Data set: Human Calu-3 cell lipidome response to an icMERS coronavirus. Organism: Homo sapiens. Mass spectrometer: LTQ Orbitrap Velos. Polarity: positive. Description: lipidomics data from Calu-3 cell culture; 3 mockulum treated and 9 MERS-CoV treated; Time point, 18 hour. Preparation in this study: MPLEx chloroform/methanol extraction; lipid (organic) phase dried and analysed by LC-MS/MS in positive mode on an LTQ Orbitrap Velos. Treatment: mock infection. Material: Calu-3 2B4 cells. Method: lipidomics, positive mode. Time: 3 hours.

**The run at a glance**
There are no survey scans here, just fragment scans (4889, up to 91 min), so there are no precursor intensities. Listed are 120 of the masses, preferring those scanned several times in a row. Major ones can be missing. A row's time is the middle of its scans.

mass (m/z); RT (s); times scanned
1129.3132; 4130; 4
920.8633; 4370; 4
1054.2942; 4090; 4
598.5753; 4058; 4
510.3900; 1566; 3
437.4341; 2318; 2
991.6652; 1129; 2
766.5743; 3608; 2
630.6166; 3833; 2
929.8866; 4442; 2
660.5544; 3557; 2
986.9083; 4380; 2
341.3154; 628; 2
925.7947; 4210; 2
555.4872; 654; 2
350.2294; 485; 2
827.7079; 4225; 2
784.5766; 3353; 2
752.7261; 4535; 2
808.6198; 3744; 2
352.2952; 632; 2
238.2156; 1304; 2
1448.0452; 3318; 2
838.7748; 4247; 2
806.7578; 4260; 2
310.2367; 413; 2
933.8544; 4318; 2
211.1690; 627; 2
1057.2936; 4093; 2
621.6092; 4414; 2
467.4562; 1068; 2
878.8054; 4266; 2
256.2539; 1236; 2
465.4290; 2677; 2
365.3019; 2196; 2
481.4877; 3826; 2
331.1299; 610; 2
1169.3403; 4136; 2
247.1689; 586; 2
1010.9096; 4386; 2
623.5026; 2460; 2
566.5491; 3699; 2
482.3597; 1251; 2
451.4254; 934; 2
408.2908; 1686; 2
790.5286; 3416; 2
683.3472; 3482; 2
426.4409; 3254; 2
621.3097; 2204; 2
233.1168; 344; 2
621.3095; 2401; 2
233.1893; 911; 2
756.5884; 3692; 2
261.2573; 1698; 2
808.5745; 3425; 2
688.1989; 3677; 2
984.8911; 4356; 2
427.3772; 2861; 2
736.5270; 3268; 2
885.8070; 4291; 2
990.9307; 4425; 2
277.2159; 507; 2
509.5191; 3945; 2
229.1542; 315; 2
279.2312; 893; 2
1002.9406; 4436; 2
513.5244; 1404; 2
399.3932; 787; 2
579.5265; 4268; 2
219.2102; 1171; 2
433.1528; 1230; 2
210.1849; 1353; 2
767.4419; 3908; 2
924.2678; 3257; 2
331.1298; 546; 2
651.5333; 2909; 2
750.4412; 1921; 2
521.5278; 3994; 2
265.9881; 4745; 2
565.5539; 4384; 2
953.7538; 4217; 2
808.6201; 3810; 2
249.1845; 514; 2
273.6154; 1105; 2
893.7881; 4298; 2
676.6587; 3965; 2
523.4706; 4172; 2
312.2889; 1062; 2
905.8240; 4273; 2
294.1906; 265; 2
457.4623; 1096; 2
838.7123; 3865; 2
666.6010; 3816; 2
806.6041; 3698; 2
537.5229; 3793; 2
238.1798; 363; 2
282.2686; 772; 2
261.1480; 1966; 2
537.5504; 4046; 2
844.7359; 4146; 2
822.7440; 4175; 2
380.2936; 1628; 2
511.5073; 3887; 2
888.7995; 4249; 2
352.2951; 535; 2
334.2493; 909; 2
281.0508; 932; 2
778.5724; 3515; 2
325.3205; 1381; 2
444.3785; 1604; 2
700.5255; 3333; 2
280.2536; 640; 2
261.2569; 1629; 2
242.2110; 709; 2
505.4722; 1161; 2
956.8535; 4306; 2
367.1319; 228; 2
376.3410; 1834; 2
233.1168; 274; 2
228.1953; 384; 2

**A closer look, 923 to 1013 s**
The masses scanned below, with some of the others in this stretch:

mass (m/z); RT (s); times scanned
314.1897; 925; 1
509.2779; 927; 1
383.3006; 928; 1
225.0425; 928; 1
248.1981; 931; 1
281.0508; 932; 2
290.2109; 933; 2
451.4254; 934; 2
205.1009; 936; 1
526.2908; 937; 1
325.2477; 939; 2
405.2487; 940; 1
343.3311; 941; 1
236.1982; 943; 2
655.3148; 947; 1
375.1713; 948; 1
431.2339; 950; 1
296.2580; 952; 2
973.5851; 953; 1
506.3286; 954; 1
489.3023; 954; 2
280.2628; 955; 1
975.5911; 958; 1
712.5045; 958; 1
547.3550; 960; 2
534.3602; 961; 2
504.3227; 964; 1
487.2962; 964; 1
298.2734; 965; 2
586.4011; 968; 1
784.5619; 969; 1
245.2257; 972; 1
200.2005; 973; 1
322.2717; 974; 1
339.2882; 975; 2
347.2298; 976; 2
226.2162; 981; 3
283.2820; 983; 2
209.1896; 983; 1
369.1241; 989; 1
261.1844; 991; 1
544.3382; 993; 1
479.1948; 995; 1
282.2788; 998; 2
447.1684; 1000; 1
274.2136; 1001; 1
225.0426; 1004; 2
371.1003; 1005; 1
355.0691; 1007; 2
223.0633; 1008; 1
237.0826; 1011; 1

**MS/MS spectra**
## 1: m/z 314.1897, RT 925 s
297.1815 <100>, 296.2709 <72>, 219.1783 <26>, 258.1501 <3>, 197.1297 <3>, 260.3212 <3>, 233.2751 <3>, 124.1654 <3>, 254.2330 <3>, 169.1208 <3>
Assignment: Best ion formula, uncertain: C23H24N+. This ion alone may not settle the call. Some main peaks are unassigned, so the spectrum may be mixed.

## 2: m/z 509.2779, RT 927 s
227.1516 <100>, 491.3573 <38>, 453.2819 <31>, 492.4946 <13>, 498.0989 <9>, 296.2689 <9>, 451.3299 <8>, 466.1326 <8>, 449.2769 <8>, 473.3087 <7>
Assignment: The ion is C29H43NaO4P+. This ion alone may not settle the call.

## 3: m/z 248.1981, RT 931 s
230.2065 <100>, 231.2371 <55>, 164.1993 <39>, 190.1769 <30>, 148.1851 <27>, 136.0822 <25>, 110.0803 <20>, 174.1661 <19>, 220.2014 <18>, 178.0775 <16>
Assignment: The ion is C14H27NNaO+. This ion alone may not settle the call. Some main peaks are unassigned, so the spectrum may be mixed.

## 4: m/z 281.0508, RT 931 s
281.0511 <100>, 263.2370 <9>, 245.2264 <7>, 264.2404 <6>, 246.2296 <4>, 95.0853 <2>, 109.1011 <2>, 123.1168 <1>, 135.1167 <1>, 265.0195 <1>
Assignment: Unassigned.

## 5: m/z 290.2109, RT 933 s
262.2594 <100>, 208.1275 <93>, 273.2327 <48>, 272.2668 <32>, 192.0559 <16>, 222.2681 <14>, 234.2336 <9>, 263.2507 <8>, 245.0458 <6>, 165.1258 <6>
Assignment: Best ion formula, uncertain: C18H28NO2+. Some main peaks are unassigned, so the spectrum may be mixed.

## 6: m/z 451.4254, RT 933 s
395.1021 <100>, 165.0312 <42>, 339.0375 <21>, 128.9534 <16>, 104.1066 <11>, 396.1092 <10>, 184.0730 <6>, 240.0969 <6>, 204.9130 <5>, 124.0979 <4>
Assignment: Best ion formula, uncertain: C28H55N2O2+. This ion alone may not settle the call. Some main peaks are unassigned, so the spectrum may be mixed.

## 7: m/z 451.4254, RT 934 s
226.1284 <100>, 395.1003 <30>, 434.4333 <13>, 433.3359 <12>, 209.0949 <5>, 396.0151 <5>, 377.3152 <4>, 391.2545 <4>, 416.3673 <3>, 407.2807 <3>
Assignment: Best ion formula, uncertain: C28H55N2O2+. This ion alone may not settle the call. Some main peaks are unassigned, so the spectrum may be mixed.

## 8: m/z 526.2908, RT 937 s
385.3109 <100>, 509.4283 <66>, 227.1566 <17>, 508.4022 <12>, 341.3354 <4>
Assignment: The ion is C27H45NO7P+. Estimated probability 0.90. Likely class: Glycerophospholipids. This scan alone may not settle the call.
Peak assignments: m/z 385.3109 C26H41O2+

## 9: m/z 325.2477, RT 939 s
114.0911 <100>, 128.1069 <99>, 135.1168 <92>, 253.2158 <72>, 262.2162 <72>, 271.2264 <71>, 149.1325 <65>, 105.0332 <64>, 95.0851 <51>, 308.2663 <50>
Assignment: Best ion formula, uncertain: C18H33N2O3+. This scan alone may not settle the call. Estimated probability 0.70.
Peak assignments: m/z 271.2264 C16H31O3+ | m/z 262.2162 C17H28NO+ | m/z 253.2158 C16H29O2+ | m/z 149.1325 C11H17+ | m/z 135.1168 C10H15+ | m/z 128.1069 C7H14NO+ | m/z 114.0911 C6H12NO+ | m/z 105.0332 C7H5O+ | m/z 95.0851 C7H11+

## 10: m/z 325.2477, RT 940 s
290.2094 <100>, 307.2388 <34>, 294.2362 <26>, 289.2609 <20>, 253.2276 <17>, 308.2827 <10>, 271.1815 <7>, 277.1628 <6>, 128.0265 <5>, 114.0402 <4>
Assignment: Best ion formula, uncertain: C18H33N2O3+.

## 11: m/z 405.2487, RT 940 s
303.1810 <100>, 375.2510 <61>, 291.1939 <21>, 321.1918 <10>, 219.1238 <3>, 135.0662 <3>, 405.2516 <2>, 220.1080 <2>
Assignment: Tentative formulas, best first: C21H33N4O4+ 0.55. The first would be C21H32N4O4 as [M+H]+. Assuming C21H33N4O4+: fragment formulas: 321.1918 C16H25N4O3+, 303.1810 C16H23N4O2+.

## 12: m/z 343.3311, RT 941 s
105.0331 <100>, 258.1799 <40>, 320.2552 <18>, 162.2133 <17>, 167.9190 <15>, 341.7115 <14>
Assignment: Best ion formula, uncertain: C20H43N2O2+.

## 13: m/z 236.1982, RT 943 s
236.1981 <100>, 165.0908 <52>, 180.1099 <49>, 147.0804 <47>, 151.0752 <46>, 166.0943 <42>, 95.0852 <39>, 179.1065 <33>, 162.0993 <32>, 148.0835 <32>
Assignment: Unassigned.

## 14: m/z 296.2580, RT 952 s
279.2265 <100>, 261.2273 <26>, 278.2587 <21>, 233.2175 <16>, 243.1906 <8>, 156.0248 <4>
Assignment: The ion is C18H34NO2+. This scan alone may not settle the call. Some main peaks are unassigned, so the spectrum may be mixed.

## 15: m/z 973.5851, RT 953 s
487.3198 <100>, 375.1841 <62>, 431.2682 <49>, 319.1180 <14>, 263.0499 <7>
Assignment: Best ion formula, uncertain: C58H87O8P2+. This scan alone may not settle the call. Estimated probability 0.82.
Peak assignments: m/z 431.2682 C19H45O6P2+ | m/z 375.1841 C18H33O4P2+

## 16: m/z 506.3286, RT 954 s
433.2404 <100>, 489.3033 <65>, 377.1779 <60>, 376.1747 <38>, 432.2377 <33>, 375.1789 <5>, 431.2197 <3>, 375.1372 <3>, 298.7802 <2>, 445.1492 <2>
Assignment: Precursor loses NH3 to 489.3033. Tentative formulas, best first: C29H48NO4S+ 0.51; C32H45ClN3+ 0.14; C23H49NNaO9+ 0.09. Assuming C29H48NO4S+: assigned product ions: 489.3033 C29H45O4S+, 433.2404 C25H37O4S+, 377.1779 C21H29O4S+.

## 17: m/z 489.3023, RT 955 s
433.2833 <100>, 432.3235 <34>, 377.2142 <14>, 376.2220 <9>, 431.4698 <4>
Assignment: Best ion formula, uncertain: C29H44O4P+. The selected precursor is its M+2 isotope peak.

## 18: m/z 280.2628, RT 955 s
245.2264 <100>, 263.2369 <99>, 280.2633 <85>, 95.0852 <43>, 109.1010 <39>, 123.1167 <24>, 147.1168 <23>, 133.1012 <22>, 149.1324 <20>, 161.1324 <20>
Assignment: Likely formula C18H33NO ([M+H]+, ion C18H34NO+). Estimated probability 0.87.
Peak assignments: m/z 280.2633 precursor | m/z 263.2369 C18H31O+ | m/z 245.2264 C18H29+ | m/z 149.1324 C11H17+ | m/z 147.1168 C11H15+ | m/z 133.1012 C10H13+ | m/z 123.1167 C9H15+ | m/z 109.1010 C8H13+ | m/z 95.0852 C7H11+

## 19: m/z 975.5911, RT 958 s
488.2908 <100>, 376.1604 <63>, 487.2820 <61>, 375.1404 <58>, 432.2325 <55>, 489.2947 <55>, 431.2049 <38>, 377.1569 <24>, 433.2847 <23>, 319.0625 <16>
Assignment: Best ion formula, uncertain: C58H87O8P2+. The selected precursor is its M+2 isotope peak.

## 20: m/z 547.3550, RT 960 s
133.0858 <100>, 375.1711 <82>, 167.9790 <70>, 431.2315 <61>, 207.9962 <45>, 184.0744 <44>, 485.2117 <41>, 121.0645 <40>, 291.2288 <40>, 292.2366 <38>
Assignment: Fragments with one fitting formula: 133.0858 C6H13O3+, 121.0645 C8H9O+. Possible markers: 133.0858 (polyethylene glycol unit).

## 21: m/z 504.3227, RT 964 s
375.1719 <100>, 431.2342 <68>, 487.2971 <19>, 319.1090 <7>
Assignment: Best ion formula, uncertain: C29H47NO4P+. Estimated probability 0.59.
Chance of each structure for C29H43O4P [M+NH4]+: 47% CC(C)(C)c1cc2c(c(C(C)(C)C)c1)OP(=O)(O)Oc1c(cc(C(C)(C)C)cc1C(C)(C)C)C2 | 53% not listed
Peak assignments: m/z 487.2971 C29H44O4P+ | m/z 431.2342 C25H36O4P+ | m/z 375.1719 C21H28O4P+ | m/z 319.1090 C17H20O4P+

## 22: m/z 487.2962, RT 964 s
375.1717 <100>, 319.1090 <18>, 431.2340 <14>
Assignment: [M+H]+ of C29H43O4P; best candidate, uncertain: CC(C)(C)c1cc2c(c(C(C)(C)C)c1)OP(=O)(O)Oc1c(cc(C(C)(C)C)cc1C(C)(C)C)C2. Estimated probability 0.54. Likely class: Organic phosphoric acids and derivatives.
Chance of each structure for C29H43O4P [M+H]+: 54% CC(C)(C)c1cc2c(c(C(C)(C)C)c1)OP(=O)(O)Oc1c(cc(C(C)(C)C)cc1C(C)(C)C)C2 | 4% CC(C)(C)c1ccc2c(C(C)(C)C)c1Cc1c(C(C)(C)C)ccc(c1C(C)(C)C)OP(=O)(O)O2 | 4% COP1(=O)Oc2c(cc(C(C)(C)C)cc2C(C)(C)C)-c2cc(C(C)(C)C)cc(C(C)(C)C)c2O1 | 4% CC(C)(C)c1cc2c(c(C(C)(C)C)c1)Cc1c(cc(C(C)(C)C)cc1C(C)(C)C)OP(=O)(O)O2 | 34% not listed
Peak assignments: m/z 431.2340 C25H36O4P+ | m/z 375.1717 C21H28O4P+ | m/z 319.1090 C17H20O4P+

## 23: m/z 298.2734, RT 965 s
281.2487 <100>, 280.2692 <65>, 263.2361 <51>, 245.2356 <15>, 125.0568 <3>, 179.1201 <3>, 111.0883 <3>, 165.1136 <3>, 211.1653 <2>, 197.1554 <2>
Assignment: The ion is C18H36NO2+.

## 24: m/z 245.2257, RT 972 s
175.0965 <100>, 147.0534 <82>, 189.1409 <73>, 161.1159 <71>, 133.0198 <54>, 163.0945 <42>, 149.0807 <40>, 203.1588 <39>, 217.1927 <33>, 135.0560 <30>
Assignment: The ion is C18H29+. This scan alone may not settle the call. Some main peaks are unassigned, so the spectrum may be mixed.

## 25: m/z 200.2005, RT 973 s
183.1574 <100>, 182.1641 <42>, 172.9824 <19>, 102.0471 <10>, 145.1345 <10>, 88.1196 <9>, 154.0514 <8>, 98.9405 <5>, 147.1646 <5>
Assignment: Best ion formula, uncertain: C12H26NO+. Some main peaks are unassigned, so the spectrum may be mixed.

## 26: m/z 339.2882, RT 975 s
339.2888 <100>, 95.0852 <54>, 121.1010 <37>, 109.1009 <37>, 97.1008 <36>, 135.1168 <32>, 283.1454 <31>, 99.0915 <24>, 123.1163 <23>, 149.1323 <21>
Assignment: Likely formula C21H40O4 ([M+H-H2O]+, ion C21H39O3+). Estimated probability 0.80.
Peak assignments: m/z 339.2888 precursor | m/z 149.1323 C11H17+ | m/z 135.1168 C10H15+ | m/z 123.1163 C9H15+ | m/z 121.1010 C9H13+ | m/z 109.1009 C8H13+ | m/z 97.1008 C7H13+ | m/z 95.0852 C7H11+

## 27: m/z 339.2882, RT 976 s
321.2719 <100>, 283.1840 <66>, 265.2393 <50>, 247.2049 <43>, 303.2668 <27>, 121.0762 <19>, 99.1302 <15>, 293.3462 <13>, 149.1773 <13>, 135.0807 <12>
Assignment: The ion is C21H39O3+. This scan alone may not settle the call. Some main peaks are unassigned, so the spectrum may be mixed.

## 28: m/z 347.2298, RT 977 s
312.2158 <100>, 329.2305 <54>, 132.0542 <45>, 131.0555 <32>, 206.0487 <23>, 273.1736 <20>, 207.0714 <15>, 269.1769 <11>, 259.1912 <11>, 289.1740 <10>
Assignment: Likely formula C18H32N2O3 ([M+Na]+, ion C18H32N2NaO3+). This scan alone may not settle the call. Estimated probability 0.91.

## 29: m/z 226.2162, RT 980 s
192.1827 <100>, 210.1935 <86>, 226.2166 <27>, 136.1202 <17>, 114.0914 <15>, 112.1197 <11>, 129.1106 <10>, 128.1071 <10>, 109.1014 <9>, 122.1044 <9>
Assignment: The ion is C14H28NO+. This scan alone may not settle the call. Some main peaks are unassigned, so the spectrum may be mixed.

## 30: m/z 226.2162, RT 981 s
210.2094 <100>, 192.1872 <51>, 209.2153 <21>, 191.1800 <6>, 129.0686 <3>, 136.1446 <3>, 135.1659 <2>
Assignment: The ion is C14H28NO+. This scan alone may not settle the call. Some main peaks are unassigned, so the spectrum may be mixed.

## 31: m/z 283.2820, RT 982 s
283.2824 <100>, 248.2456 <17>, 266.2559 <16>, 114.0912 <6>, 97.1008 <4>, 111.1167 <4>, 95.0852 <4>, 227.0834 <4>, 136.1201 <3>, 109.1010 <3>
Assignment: The ion is C18H36NO+. The selected precursor is its M+1 isotope peak.

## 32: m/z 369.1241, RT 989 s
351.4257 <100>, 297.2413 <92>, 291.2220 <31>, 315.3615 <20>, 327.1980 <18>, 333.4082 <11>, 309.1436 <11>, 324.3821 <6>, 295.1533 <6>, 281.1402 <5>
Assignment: Best ion formula, uncertain: C21H22O4P+. This scan alone may not settle the call. Some main peaks are unassigned, so the spectrum may be mixed.

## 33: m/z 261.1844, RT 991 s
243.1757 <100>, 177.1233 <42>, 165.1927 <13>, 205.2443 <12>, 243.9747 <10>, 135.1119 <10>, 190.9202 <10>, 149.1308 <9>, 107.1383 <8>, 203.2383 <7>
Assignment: The ion is C17H25O2+. This scan alone may not settle the call.

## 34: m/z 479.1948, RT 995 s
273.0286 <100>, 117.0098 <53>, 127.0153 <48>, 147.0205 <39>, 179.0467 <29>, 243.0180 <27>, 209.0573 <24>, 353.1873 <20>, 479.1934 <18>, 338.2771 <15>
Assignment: Likely formula C21H36O8P2 ([M+H]+, ion C21H37O8P2+). Estimated probability 0.81.
Chance of each structure for C21H36O8P2 [M+H]+: 13% COP(=O)(OC)OCC1(CO)COP(Oc2ccc(C(C)(C)C)cc2C(C)(C)C)OC1 (in silico) | 87% not listed
Peak assignments: m/z 479.1934 precursor | m/z 353.1873 C19H30O4P+ | m/z 273.0286 C7H15O7P2+ | m/z 243.0180 C6H13O6P2+ | m/z 209.0573 C7H14O5P+ | m/z 179.0467 C6H12O4P+ | m/z 147.0205 C5H8O3P+ | m/z 127.0153 C2H8O4P+

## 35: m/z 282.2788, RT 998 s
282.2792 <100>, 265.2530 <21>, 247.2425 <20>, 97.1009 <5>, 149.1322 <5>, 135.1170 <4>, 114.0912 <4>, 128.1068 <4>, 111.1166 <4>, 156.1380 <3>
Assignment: A weak lead: FA 18:1 amide, C18H35NO, [M+H]+. Estimated probability 0.58.
Peak assignments: m/z 282.2792 precursor | m/z 265.2530 C18H33O+ | m/z 247.2425 C18H31+ | m/z 156.1380 C9H18NO+ | m/z 149.1322 C11H17+ | m/z 135.1170 C10H15+ | m/z 128.1068 C7H14NO+ | m/z 114.0912 C6H12NO+ | m/z 111.1166 C8H15+ | m/z 97.1009 C7H13+

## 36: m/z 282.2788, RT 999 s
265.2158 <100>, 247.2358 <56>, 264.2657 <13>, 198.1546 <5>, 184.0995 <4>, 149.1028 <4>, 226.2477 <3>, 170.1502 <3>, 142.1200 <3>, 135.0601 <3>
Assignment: Best ion formula, uncertain: C18H36NO+. Some main peaks are unassigned, so the spectrum may be mixed.

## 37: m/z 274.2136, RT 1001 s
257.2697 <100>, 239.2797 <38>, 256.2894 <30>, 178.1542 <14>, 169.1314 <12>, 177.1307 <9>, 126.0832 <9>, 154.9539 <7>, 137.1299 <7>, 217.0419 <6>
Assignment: The ion is C16H29NNaO+. This ion alone may not settle the call. Some main peaks are unassigned, so the spectrum may be mixed.

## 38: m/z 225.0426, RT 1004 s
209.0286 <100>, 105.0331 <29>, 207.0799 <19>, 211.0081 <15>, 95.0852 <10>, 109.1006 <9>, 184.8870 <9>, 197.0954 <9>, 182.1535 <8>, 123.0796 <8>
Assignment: No confident match or formula.

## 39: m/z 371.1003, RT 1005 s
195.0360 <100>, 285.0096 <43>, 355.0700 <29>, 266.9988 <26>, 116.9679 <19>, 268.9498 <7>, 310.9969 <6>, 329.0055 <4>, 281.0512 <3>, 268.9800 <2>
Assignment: Reads as siloxane background ion. Estimated probability 0.95.

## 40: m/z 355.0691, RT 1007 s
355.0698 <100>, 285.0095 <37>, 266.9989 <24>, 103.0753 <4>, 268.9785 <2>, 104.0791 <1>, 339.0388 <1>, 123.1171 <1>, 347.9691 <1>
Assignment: Reads as siloxane background ion. Estimated probability 0.95.

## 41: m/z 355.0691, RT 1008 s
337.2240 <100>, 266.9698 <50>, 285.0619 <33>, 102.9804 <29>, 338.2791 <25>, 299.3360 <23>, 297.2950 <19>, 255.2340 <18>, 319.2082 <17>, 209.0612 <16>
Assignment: Reads as siloxane background ion. This scan alone may not settle the call. Estimated probability 0.93.

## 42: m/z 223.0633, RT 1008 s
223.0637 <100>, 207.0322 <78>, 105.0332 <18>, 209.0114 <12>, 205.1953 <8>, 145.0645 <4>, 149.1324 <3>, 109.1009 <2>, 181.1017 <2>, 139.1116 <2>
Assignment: Reads as siloxane background ion. Estimated probability 0.95.

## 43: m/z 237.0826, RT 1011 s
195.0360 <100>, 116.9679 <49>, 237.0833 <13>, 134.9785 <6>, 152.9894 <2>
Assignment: Reads as inorganic or metal-containing ion. Estimated probability 0.93.

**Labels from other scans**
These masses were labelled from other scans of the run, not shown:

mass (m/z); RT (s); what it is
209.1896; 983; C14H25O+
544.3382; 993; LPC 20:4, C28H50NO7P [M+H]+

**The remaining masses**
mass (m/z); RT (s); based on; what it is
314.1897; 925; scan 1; tentatively C23H24N+ (the spectrum may be mixed)
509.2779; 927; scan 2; probably C29H43NaO4P+
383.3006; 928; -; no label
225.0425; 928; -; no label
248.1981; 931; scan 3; probably C14H27NNaO+ (the spectrum may be mixed)
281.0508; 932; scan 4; no label
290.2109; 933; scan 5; tentatively C18H28NO2+ (the spectrum may be mixed)
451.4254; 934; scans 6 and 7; tentatively C28H55N2O2+ (the spectrum may be mixed)
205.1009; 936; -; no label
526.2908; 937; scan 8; probably C27H45NO7P+
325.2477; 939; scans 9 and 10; tentatively C18H33N2O3+
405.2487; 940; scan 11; no label
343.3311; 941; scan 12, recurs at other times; tentatively C20H43N2O2+ (perhaps background, or a peak's tail)
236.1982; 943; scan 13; no label
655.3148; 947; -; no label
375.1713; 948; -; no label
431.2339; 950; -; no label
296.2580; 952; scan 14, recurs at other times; probably C18H34NO2+ (the spectrum may be mixed) (perhaps background, or a peak's tail)
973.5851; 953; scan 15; tentatively C58H87O8P2+
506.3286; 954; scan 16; no label
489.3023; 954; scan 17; perhaps an isotope peak of C29H44O4P+
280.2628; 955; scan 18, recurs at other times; probably C18H33NO [M+H]+ (perhaps background, or a peak's tail)
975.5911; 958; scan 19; perhaps an isotope peak of C58H87O8P2+
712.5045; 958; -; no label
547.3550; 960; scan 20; no label
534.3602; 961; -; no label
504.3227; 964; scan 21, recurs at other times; tentatively C29H47NO4P+ (perhaps background, or a peak's tail)
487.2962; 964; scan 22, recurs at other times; tentatively CC(C)(C)c1cc2c(c(C(C)(C)C)c1)OP(=O)(O)Oc1c(cc(C(C)(C)C)cc1C(C)(C)C)C2, C29H43O4P [M+H]+, usually a lab contaminant (perhaps background, or a peak's tail)
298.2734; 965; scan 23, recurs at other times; probably C18H36NO2+ (perhaps background, or a peak's tail)
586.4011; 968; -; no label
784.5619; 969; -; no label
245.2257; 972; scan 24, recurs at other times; probably C18H29+ (the spectrum may be mixed) (perhaps background, or a peak's tail)
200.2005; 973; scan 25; tentatively C12H26NO+ (the spectrum may be mixed)
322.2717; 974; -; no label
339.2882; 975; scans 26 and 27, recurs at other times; probably C21H40O4 [M+H-H2O]+ (perhaps background, or a peak's tail)
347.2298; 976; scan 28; probably C18H32N2O3 [M+Na]+
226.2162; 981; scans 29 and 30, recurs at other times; probably C14H28NO+ (the spectrum may be mixed) (perhaps background, or a peak's tail)
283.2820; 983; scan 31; perhaps an isotope peak of C18H36NO+
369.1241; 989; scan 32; tentatively C21H22O4P+ (the spectrum may be mixed)
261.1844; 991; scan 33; probably C17H25O2+
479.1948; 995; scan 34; probably C21H36O8P2 [M+H]+
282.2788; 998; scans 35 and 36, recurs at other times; tentatively FA 18:1 amide, C18H35NO [M+H]+, usually a lab contaminant (perhaps background, or a peak's tail)
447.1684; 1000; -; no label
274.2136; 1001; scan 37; probably C16H29NNaO+ (the spectrum may be mixed)
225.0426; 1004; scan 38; no label
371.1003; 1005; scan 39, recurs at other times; probably a siloxane background ion (perhaps background, or a peak's tail)
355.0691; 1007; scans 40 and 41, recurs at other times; probably a siloxane background ion (perhaps background, or a peak's tail)
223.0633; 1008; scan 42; probably a siloxane background ion
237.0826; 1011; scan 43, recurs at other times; probably an inorganic or metal-containing ion (perhaps background, or a peak's tail)